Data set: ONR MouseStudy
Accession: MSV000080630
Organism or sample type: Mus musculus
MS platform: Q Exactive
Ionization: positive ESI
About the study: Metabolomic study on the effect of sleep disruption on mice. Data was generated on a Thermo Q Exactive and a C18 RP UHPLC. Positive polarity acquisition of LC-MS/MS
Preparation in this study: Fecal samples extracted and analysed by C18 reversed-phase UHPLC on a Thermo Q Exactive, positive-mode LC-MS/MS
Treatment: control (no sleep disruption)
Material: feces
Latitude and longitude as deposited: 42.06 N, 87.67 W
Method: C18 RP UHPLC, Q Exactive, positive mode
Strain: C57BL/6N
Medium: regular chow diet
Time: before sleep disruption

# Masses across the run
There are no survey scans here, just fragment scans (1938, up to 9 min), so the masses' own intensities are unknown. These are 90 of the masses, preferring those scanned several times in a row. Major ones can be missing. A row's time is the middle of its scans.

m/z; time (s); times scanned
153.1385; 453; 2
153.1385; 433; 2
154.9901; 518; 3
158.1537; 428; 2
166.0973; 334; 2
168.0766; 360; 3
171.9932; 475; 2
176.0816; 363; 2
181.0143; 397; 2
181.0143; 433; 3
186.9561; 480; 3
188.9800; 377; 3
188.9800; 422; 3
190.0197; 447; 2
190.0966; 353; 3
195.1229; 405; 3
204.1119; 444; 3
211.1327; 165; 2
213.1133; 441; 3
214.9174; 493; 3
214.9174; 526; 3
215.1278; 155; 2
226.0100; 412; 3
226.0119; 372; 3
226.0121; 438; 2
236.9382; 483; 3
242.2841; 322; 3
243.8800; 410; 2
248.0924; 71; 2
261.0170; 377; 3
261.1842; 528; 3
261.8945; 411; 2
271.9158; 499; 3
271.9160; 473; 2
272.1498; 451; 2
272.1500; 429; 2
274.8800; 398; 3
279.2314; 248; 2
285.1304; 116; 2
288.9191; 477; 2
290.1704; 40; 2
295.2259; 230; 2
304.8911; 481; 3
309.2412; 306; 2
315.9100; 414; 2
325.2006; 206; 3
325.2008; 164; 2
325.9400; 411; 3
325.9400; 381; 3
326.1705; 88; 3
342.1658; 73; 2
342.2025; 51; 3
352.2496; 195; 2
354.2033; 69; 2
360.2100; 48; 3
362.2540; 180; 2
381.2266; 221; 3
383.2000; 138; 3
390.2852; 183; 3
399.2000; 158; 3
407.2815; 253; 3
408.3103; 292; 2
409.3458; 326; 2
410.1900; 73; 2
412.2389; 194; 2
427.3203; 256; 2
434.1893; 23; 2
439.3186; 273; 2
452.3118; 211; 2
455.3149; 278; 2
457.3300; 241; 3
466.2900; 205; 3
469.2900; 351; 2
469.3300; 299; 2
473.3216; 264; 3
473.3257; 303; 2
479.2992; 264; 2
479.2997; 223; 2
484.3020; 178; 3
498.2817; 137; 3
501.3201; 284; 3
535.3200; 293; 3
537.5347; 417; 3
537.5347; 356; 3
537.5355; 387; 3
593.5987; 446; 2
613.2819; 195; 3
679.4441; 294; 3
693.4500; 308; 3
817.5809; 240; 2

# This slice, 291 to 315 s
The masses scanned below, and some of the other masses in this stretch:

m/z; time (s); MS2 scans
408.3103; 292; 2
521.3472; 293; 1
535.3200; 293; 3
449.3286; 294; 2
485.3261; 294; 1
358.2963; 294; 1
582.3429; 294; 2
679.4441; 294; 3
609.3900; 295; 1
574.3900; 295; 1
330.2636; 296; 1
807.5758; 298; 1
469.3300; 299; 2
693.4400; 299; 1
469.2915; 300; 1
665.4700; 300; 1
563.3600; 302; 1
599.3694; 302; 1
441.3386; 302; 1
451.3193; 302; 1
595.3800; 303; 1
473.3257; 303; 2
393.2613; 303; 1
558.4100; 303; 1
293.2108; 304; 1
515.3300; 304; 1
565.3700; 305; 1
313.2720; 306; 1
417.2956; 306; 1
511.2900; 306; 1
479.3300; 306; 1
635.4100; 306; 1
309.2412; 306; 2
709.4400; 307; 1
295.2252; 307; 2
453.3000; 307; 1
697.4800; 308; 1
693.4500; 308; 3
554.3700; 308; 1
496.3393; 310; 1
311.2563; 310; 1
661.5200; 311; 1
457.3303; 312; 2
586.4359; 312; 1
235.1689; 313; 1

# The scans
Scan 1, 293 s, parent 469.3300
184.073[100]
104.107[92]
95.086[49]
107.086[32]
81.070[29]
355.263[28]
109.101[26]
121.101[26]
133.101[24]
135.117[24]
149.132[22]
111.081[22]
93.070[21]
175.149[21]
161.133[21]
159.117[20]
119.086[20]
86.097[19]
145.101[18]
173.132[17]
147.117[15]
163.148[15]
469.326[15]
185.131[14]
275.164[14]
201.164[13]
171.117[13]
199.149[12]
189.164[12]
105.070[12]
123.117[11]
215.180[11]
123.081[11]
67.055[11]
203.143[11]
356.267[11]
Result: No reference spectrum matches. Ranked ion formulas (unconfirmed): C22H49N2O6S+ 0.08. By mass alone: 173.132 C13H17+, 171.117 C13H15+, 163.148 C12H19+, 161.133 C12H17+, 159.117 C12H15+, 149.132 C11H17+, 147.117 C11H15+, 145.101 C11H13+, 135.117 C10H15+, 123.117 C9H15+, 123.081 C8H11O+, 119.086 C9H11+, 109.101 C8H13+, 107.086 C8H11+, 105.070 C8H9+, 104.107 C5H14NO+, 95.086 C7H11+, 93.070 C7H9+, 86.097 C5H12N+, 81.070 C6H9+, 67.055 C5H7+.

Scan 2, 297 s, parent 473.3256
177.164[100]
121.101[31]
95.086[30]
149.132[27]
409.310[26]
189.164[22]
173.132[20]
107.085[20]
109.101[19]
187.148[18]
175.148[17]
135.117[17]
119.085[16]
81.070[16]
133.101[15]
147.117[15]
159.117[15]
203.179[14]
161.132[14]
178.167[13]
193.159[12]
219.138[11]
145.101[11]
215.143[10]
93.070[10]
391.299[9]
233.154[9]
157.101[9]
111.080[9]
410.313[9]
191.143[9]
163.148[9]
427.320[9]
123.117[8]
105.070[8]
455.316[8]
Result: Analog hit: Platanic acid | CC(=O)C1CCC2(C(=O)O)CCC3(C)C(CCC4C5(C)CCC(O)C(C)(C)C5CCC43C)C12 | [M+H]+ | delta +13.9793 | +O -H2. Formula C29H44O5, [M+H]+. The formula is firmer than the structure.
Assigned peaks:
- 81.070 C6H9+
- 93.070 C7H9+
- 95.086 C7H11+
- 105.070 C8H9+
- 107.085 C8H11+
- 109.101 C8H13+
- 119.085 C9H11+
- 123.117 C9H15+
- 135.117 C10H15+
- 145.101 C11H13+
- 147.117 C11H15+
- 149.132 C11H17+
- 159.117 C12H15+
- 161.132 C12H17+
- 163.148 C12H19+
- 173.132 C13H17+
- 175.148 C13H19+
- 177.164 C13H21+
- 187.148 C14H19+
- 189.164 C14H21+
- 191.143 C13H19O+
- 203.179 C15H23+
- 215.143 C15H19O+
- 219.138 C14H19O2+
- 233.154 C15H21O2+
- 391.299 C28H39O+
- 409.310 C28H41O2+
- 427.320 C28H43O3+
- 455.316 C29H43O4+

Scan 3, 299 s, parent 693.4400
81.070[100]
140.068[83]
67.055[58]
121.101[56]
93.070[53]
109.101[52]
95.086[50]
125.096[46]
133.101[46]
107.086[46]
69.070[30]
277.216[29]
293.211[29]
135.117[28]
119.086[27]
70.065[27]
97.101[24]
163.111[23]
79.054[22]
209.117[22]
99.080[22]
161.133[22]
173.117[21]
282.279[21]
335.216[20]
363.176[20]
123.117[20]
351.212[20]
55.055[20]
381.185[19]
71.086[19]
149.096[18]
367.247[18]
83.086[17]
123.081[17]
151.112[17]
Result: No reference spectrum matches. No formula scored well. By mass alone: 161.133 C12H17+, 151.112 C10H15O+, 135.117 C10H15+, 123.117 C9H15+, 123.081 C8H11O+, 119.086 C9H11+, 109.101 C8H13+, 107.086 C8H11+, 97.101 C7H13+, 95.086 C7H11+, 93.070 C7H9+, 83.086 C6H11+, 81.070 C6H9+, 79.054 C6H7+, 71.086 C5H11+, 70.065 C4H8N+, 69.070 C5H9+, 67.055 C5H7+, 55.055 C4H7+.

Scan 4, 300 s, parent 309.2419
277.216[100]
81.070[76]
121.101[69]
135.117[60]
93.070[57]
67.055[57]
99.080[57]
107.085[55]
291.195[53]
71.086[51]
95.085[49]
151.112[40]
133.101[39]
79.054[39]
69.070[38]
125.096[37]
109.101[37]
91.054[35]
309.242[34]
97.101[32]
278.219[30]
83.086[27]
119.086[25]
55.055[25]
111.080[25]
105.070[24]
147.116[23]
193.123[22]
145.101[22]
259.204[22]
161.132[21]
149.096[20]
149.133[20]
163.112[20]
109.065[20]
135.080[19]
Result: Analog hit: FA 18:1;O methyl ester | [M+H-H2O]+ | delta +13.9793 | +O -H2. Ion formula C19H33O3+. The formula is firmer than the structure.
Assigned peaks:
- 55.055 C4H7+
- 67.055 C5H7+
- 69.070 C5H9+
- 71.086 C5H11+
- 79.054 C6H7+
- 81.070 C6H9+
- 83.086 C6H11+
- 91.054 C7H7+
- 93.070 C7H9+
- 95.085 C7H11+
- 97.101 C7H13+
- 99.080 C6H11O+
- 105.070 C8H9+
- 107.085 C8H11+
- 109.065 C7H9O+
- 109.101 C8H13+
- 111.080 C7H11O+
- 119.086 C9H11+
- 125.096 C8H13O+
- 135.080 C9H11O+
- 135.117 C10H15+
- 147.116 C11H15+
- 149.096 C10H13O+
- 149.133 C11H17+
- 151.112 C10H15O+
- 161.132 C12H17+
- 163.112 C11H15O+
- 193.123 C12H17O2+
- 259.204 C18H27O+
- 277.216 C18H29O2+
- 309.242 C19H33O3+ (precursor)

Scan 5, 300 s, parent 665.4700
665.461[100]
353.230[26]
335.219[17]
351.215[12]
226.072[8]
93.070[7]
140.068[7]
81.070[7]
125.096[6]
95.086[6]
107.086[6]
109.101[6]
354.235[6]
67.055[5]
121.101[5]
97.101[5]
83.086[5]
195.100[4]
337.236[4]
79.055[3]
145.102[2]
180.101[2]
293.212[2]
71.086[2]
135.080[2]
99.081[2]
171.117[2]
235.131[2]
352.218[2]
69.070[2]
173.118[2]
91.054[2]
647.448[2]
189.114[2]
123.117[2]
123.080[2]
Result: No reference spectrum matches. No formula scored well. By mass alone: 173.118 C9H17O3+, 171.117 C13H15+, 145.102 C11H13+, 123.117 C9H15+, 109.101 C8H13+, 107.086 C8H11+, 97.101 C7H13+, 95.086 C7H11+, 93.070 C7H9+, 91.054 C7H7+, 83.086 C6H11+, 81.070 C6H9+, 79.055 C6H7+, 71.086 C5H11+, 69.070 C5H9+, 67.055 C5H7+.

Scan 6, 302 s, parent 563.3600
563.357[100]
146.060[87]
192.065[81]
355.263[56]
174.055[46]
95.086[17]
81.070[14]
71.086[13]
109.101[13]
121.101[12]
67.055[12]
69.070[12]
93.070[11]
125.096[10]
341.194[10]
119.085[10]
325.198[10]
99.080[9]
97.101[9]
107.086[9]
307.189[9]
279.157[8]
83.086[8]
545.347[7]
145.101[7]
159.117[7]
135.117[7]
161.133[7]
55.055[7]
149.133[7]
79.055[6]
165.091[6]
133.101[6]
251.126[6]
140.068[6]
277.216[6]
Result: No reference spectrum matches. No formula scored well. By mass alone: 161.133 C12H17+, 159.117 C12H15+, 149.133 C11H17+, 145.101 C11H13+, 135.117 C10H15+, 125.096 C8H13O+, 119.085 C9H11+, 109.101 C8H13+, 107.086 C8H11+, 97.101 C7H13+, 95.086 C7H11+, 93.070 C7H9+, 83.086 C6H11+, 81.070 C6H9+, 79.055 C6H7+, 71.086 C5H11+, 69.070 C5H9+, 67.055 C5H7+, 55.055 C4H7+.

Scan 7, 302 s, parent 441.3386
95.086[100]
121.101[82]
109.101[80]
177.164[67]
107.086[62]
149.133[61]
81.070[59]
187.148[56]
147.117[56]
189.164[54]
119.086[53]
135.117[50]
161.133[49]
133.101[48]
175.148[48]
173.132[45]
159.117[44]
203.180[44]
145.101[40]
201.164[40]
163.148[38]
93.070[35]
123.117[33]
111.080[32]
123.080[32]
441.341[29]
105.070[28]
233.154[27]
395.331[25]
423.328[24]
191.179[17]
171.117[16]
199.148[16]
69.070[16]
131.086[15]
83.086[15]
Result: Composition C29H45O3+; not identified further. (p = 1.00).
Assigned peaks:
- 69.070 C5H9+
- 81.070 C6H9+
- 83.086 C6H11+
- 93.070 C7H9+
- 95.086 C7H11+
- 105.070 C8H9+
- 107.086 C8H11+
- 109.101 C8H13+
- 111.080 C7H11O+
- 119.086 C9H11+
- 123.080 C8H11O+
- 123.117 C9H15+
- 131.086 C10H11+
- 135.117 C10H15+
- 145.101 C11H13+
- 147.117 C11H15+
- 149.133 C11H17+
- 159.117 C12H15+
- 161.133 C12H17+
- 163.148 C12H19+
- 171.117 C13H15+
- 173.132 C13H17+
- 175.148 C13H19+
- 177.164 C13H21+
- 187.148 C14H19+
- 189.164 C14H21+
- 191.179 C14H23+
- 199.148 C15H19+
- 201.164 C15H21+
- 203.180 C15H23+
- 233.154 C15H21O2+
- 395.331 C28H43O+
- 423.328 C29H43O2+
- 441.341 C29H45O3+ (precursor)

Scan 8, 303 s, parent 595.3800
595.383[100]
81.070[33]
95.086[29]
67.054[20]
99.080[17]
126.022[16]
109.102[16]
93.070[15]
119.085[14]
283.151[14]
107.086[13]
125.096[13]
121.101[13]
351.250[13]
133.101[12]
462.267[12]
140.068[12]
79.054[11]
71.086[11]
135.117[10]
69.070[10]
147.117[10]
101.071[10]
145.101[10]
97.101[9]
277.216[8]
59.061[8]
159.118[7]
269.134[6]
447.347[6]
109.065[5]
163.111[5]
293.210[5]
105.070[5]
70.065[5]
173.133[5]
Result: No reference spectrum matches. No formula scored well. By mass alone: 173.133 C13H17+, 159.118 C12H15+, 147.117 C11H15+, 145.101 C11H13+, 135.117 C10H15+, 119.085 C9H11+, 109.102 C8H13+, 109.065 C7H9O+, 107.086 C8H11+, 105.070 C8H9+, 101.071 C4H9N2O+, 97.101 C7H13+, 95.086 C7H11+, 93.070 C7H9+, 81.070 C6H9+, 79.054 C6H7+, 71.086 C5H11+, 70.065 C4H8N+, 69.070 C5H9+, 67.054 C5H7+, 59.061 C2H7N2+.

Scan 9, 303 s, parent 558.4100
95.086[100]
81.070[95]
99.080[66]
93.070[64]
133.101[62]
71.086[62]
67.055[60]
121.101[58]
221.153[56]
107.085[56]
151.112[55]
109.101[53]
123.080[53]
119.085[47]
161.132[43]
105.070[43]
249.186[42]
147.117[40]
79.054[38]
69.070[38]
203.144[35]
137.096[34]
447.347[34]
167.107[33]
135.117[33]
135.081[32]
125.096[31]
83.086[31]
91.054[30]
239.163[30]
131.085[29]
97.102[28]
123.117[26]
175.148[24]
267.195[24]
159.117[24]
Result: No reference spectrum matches. No formula scored well. By mass alone: 161.132 C12H17+, 159.117 C12H15+, 147.117 C11H15+, 137.096 C9H13O+, 135.117 C10H15+, 131.085 C10H11+, 123.117 C9H15+, 119.085 C9H11+, 109.101 C8H13+, 107.085 C8H11+, 105.070 C8H9+, 97.102 C7H13+, 95.086 C7H11+, 93.070 C7H9+, 91.054 C7H7+, 83.086 C6H11+, 81.070 C6H9+, 79.054 C6H7+, 71.086 C5H11+, 69.070 C5H9+, 67.055 C5H7+.

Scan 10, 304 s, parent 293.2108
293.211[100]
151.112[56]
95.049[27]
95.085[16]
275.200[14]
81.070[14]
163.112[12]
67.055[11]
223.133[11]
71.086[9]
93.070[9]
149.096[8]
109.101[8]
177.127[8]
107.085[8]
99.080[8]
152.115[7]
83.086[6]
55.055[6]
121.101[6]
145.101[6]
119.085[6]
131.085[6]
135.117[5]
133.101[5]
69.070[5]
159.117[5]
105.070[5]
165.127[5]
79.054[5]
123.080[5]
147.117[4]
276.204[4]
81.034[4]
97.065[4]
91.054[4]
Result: Composition C18H29O3+; not identified further. (p = 1.00).
Assigned peaks:
- 55.055 C4H7+
- 67.055 C5H7+
- 69.070 C5H9+
- 71.086 C5H11+
- 79.054 C6H7+
- 81.034 C5H5O+
- 81.070 C6H9+
- 83.086 C6H11+
- 91.054 C7H7+
- 93.070 C7H9+
- 95.049 C6H7O+
- 95.085 C7H11+
- 97.065 C6H9O+
- 99.080 C6H11O+
- 105.070 C8H9+
- 107.085 C8H11+
- 109.101 C8H13+
- 119.085 C9H11+
- 123.080 C8H11O+
- 131.085 C10H11+
- 135.117 C10H15+
- 145.101 C11H13+
- 147.117 C11H15+
- 149.096 C10H13O+
- 151.112 C10H15O+
- 159.117 C12H15+
- 163.112 C11H15O+
- 165.127 C11H17O+
- 177.127 C12H17O+
- 223.133 C13H19O3+
- 275.200 C18H27O2+
- 293.211 C18H29O3+ (precursor)

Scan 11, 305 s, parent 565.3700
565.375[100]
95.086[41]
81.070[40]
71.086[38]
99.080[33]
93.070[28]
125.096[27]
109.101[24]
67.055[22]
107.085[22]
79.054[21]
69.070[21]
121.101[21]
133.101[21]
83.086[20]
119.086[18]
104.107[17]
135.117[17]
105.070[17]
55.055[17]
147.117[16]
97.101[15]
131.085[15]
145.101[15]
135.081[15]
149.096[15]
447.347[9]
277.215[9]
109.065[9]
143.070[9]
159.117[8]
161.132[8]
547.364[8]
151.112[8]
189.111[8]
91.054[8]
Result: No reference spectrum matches. No formula scored well. By mass alone: 161.132 C12H17+, 159.117 C12H15+, 147.117 C11H15+, 145.101 C11H13+, 135.117 C10H15+, 135.081 C9H11O+, 131.085 C10H11+, 119.086 C9H11+, 109.101 C8H13+, 107.085 C8H11+, 105.070 C8H9+, 104.107 C5H14NO+, 97.101 C7H13+, 95.086 C7H11+, 93.070 C7H9+, 91.054 C7H7+, 83.086 C6H11+, 81.070 C6H9+, 79.054 C6H7+, 71.086 C5H11+, 69.070 C5H9+, 67.055 C5H7+, 55.055 C4H7+.

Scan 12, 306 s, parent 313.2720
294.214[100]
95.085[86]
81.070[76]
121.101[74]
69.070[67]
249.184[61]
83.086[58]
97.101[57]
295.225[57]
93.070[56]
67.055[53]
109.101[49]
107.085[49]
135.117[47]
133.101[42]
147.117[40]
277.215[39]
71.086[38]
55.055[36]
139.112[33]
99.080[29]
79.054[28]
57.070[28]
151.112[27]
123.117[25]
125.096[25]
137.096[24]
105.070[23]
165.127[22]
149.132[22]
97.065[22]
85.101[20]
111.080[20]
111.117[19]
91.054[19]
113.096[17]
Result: C19H37O3+; most likely C19H36O3 as [M+H]+. No structure assigned. (p = 0.75).
Assigned peaks:
- 55.055 C4H7+
- 57.070 C4H9+
- 67.055 C5H7+
- 69.070 C5H9+
- 71.086 C5H11+
- 79.054 C6H7+
- 81.070 C6H9+
- 83.086 C6H11+
- 85.101 C6H13+
- 91.054 C7H7+
- 93.070 C7H9+
- 95.085 C7H11+
- 97.065 C6H9O+
- 97.101 C7H13+
- 99.080 C6H11O+
- 105.070 C8H9+
- 107.085 C8H11+
- 109.101 C8H13+
- 111.080 C7H11O+
- 111.117 C8H15+
- 113.096 C7H13O+
- 123.117 C9H15+
- 125.096 C8H13O+
- 135.117 C10H15+
- 137.096 C9H13O+
- 139.112 C9H15O+
- 147.117 C11H15+
- 149.132 C11H17+
- 151.112 C10H15O+
- 165.127 C11H17O+

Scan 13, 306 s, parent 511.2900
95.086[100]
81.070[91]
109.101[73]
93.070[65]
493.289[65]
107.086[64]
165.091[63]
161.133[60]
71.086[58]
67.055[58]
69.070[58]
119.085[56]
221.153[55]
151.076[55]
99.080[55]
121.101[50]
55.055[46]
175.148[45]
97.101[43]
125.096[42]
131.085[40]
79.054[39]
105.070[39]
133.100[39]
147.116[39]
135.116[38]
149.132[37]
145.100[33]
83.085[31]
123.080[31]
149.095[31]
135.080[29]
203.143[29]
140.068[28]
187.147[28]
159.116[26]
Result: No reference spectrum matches. Ranked ion formulas (unconfirmed): C27H43O9+ 0.44. By mass alone: 161.133 C12H17+, 159.116 C12H15+, 149.132 C11H17+, 147.116 C11H15+, 145.100 C11H13+, 135.116 C10H15+, 131.085 C10H11+, 119.085 C9H11+, 109.101 C8H13+, 107.086 C8H11+, 105.070 C8H9+, 97.101 C7H13+, 95.086 C7H11+, 93.070 C7H9+, 83.085 C6H11+, 81.070 C6H9+, 79.054 C6H7+, 71.086 C5H11+, 69.070 C5H9+, 67.055 C5H7+, 55.055 C4H7+.

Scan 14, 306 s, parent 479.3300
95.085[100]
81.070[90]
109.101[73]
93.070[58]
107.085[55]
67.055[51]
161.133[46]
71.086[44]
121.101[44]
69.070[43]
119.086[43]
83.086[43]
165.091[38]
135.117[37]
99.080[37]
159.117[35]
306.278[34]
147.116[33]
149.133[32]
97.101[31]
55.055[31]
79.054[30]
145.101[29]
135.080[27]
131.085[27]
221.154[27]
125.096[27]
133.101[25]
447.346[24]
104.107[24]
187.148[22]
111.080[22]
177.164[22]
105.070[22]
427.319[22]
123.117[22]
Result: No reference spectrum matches. Ranked ion formulas (unconfirmed): C27H47N2O3S+ 0.31. By mass alone: 161.133 C12H17+, 159.117 C12H15+, 149.133 C11H17+, 147.116 C11H15+, 145.101 C11H13+, 135.117 C10H15+, 131.085 C10H11+, 123.117 C9H15+, 119.086 C9H11+, 109.101 C8H13+, 107.085 C8H11+, 105.070 C8H9+, 104.107 C5H14NO+, 97.101 C7H13+, 95.085 C7H11+, 93.070 C7H9+, 83.086 C6H11+, 81.070 C6H9+, 79.054 C6H7+, 71.086 C5H11+, 69.070 C5H9+, 67.055 C5H7+, 55.055 C4H7+.

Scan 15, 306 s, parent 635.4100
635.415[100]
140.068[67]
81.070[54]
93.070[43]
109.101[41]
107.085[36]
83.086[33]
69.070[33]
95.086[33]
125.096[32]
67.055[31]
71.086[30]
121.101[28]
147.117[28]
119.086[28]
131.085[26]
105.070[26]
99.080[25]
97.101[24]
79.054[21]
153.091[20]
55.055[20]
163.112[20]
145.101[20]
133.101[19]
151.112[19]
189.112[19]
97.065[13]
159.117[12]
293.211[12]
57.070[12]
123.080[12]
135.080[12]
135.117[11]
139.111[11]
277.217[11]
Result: Tentative composition C36H59O9+. (p = 0.69).
Assigned peaks:
- 55.055 C4H7+
- 57.070 C4H9+
- 67.055 C5H7+
- 69.070 C5H9+
- 71.086 C5H11+
- 79.054 C6H7+
- 81.070 C6H9+
- 83.086 C6H11+
- 93.070 C7H9+
- 95.086 C7H11+
- 97.065 C6H9O+
- 97.101 C7H13+
- 99.080 C6H11O+
- 105.070 C8H9+
- 107.085 C8H11+
- 109.101 C8H13+
- 119.086 C9H11+
- 123.080 C8H11O+
- 125.096 C8H13O+
- 131.085 C10H11+
- 135.080 C9H11O+
- 135.117 C10H15+
- 139.111 C9H15O+
- 145.101 C11H13+
- 147.117 C11H15+
- 151.112 C10H15O+
- 153.091 C9H13O2+
- 159.117 C12H15+
- 163.112 C11H15O+
- 189.112 C9H17O4+
- 277.217 C18H29O2+
- 293.211 C18H29O3+
- 635.415 C36H59O9+ (precursor)

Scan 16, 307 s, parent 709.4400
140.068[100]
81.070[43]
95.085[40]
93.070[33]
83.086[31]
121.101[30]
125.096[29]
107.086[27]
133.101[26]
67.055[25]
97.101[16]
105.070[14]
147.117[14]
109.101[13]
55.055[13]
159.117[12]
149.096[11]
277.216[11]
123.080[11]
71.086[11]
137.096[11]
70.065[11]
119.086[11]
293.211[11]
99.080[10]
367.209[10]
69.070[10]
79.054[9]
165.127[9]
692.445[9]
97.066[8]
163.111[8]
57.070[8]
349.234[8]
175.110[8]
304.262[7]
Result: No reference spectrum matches. No formula scored well. By mass alone: 159.117 C12H15+, 147.117 C11H15+, 119.086 C9H11+, 109.101 C8H13+, 107.086 C8H11+, 105.070 C8H9+, 97.101 C7H13+, 97.066 C6H9O+, 95.085 C7H11+, 93.070 C7H9+, 83.086 C6H11+, 81.070 C6H9+, 79.054 C6H7+, 71.086 C5H11+, 70.065 C4H8N+, 69.070 C5H9+, 67.055 C5H7+, 57.070 C4H9+, 55.055 C4H7+.

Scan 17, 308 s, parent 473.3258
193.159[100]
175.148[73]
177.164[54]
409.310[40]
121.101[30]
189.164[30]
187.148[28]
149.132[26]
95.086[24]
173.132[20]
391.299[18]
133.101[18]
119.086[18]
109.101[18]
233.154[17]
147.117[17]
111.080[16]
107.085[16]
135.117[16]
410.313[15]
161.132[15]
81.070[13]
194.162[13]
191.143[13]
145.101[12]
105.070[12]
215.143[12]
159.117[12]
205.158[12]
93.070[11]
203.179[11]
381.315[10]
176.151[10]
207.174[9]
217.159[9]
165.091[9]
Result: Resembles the [M+H]+ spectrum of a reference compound (C=C(C)C1CCC2(C(=O)O)CCC3(C)C(CCC4C5(C)CCC(=O)C(C)(C)C5C(O)CC43C)C12, m/z 471.3469); the precursor differs by +O -CH2. Ion C29H45O5+, neutral C29H44O5. The formula is firmer than the structure.
Assigned peaks:
- 81.070 C6H9+
- 93.070 C7H9+
- 95.086 C7H11+
- 105.070 C8H9+
- 107.085 C8H11+
- 109.101 C8H13+
- 111.080 C7H11O+
- 119.086 C9H11+
- 135.117 C10H15+
- 145.101 C11H13+
- 147.117 C11H15+
- 149.132 C11H17+
- 159.117 C12H15+
- 161.132 C12H17+
- 173.132 C13H17+
- 175.148 C13H19+
- 177.164 C13H21+
- 187.148 C14H19+
- 189.164 C14H21+
- 191.143 C13H19O+
- 193.159 C13H21O+
- 203.179 C15H23+
- 205.158 C14H21O+
- 215.143 C15H19O+
- 217.159 C15H21O+
- 233.154 C15H21O2+
- 391.299 C28H39O+
- 409.310 C28H41O2+

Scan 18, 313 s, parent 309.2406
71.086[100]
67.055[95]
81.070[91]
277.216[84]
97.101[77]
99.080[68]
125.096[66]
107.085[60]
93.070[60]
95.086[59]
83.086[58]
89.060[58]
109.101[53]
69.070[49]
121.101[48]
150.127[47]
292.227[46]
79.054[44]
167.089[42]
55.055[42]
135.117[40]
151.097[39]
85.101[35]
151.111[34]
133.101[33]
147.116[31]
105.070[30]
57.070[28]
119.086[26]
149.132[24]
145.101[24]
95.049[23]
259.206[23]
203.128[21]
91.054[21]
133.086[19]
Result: Composition C19H33O3+; not identified further. (p = 1.00).
Assigned peaks:
- 55.055 C4H7+
- 57.070 C4H9+
- 67.055 C5H7+
- 69.070 C5H9+
- 71.086 C5H11+
- 79.054 C6H7+
- 81.070 C6H9+
- 83.086 C6H11+
- 85.101 C6H13+
- 91.054 C7H7+
- 93.070 C7H9+
- 95.049 C6H7O+
- 95.086 C7H11+
- 97.101 C7H13+
- 99.080 C6H11O+
- 105.070 C8H9+
- 107.085 C8H11+
- 109.101 C8H13+
- 119.086 C9H11+
- 125.096 C8H13O+
- 135.117 C10H15+
- 145.101 C11H13+
- 147.116 C11H15+
- 149.132 C11H17+
- 151.111 C10H15O+
- 259.206 C18H27O+
- 277.216 C18H29O2+

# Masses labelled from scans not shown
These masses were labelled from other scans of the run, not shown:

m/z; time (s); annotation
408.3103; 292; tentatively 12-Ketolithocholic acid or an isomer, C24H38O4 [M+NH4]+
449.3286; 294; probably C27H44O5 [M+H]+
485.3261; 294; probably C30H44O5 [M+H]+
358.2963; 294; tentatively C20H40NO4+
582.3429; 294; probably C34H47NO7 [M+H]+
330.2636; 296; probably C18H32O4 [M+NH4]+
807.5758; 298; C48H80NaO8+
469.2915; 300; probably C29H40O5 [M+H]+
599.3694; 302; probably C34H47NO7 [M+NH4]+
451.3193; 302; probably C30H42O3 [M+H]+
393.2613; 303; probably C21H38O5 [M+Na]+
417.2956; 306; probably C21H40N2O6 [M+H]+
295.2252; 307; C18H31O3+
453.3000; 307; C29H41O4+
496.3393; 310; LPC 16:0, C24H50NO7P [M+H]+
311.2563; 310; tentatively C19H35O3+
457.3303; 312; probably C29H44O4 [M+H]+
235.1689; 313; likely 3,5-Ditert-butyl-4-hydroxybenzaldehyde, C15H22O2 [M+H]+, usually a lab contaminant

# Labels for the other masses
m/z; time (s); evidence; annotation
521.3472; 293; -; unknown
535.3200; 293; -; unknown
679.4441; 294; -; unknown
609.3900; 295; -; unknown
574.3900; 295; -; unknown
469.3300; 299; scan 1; unknown
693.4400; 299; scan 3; unknown
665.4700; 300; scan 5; unknown
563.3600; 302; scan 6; unknown
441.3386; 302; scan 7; C29H45O3+
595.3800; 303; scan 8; unknown
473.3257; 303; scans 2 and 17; probably C29H44O5 [M+H]+
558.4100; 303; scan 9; unknown
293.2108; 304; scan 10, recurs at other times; C18H29O3+ (perhaps background, or a peak's tail)
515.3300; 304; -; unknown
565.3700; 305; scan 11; unknown
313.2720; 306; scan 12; probably C19H36O3 [M+H]+
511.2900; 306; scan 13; unknown
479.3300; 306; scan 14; unknown
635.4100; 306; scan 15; tentatively C36H59O9+
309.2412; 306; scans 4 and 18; C19H33O3+
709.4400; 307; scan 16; unknown
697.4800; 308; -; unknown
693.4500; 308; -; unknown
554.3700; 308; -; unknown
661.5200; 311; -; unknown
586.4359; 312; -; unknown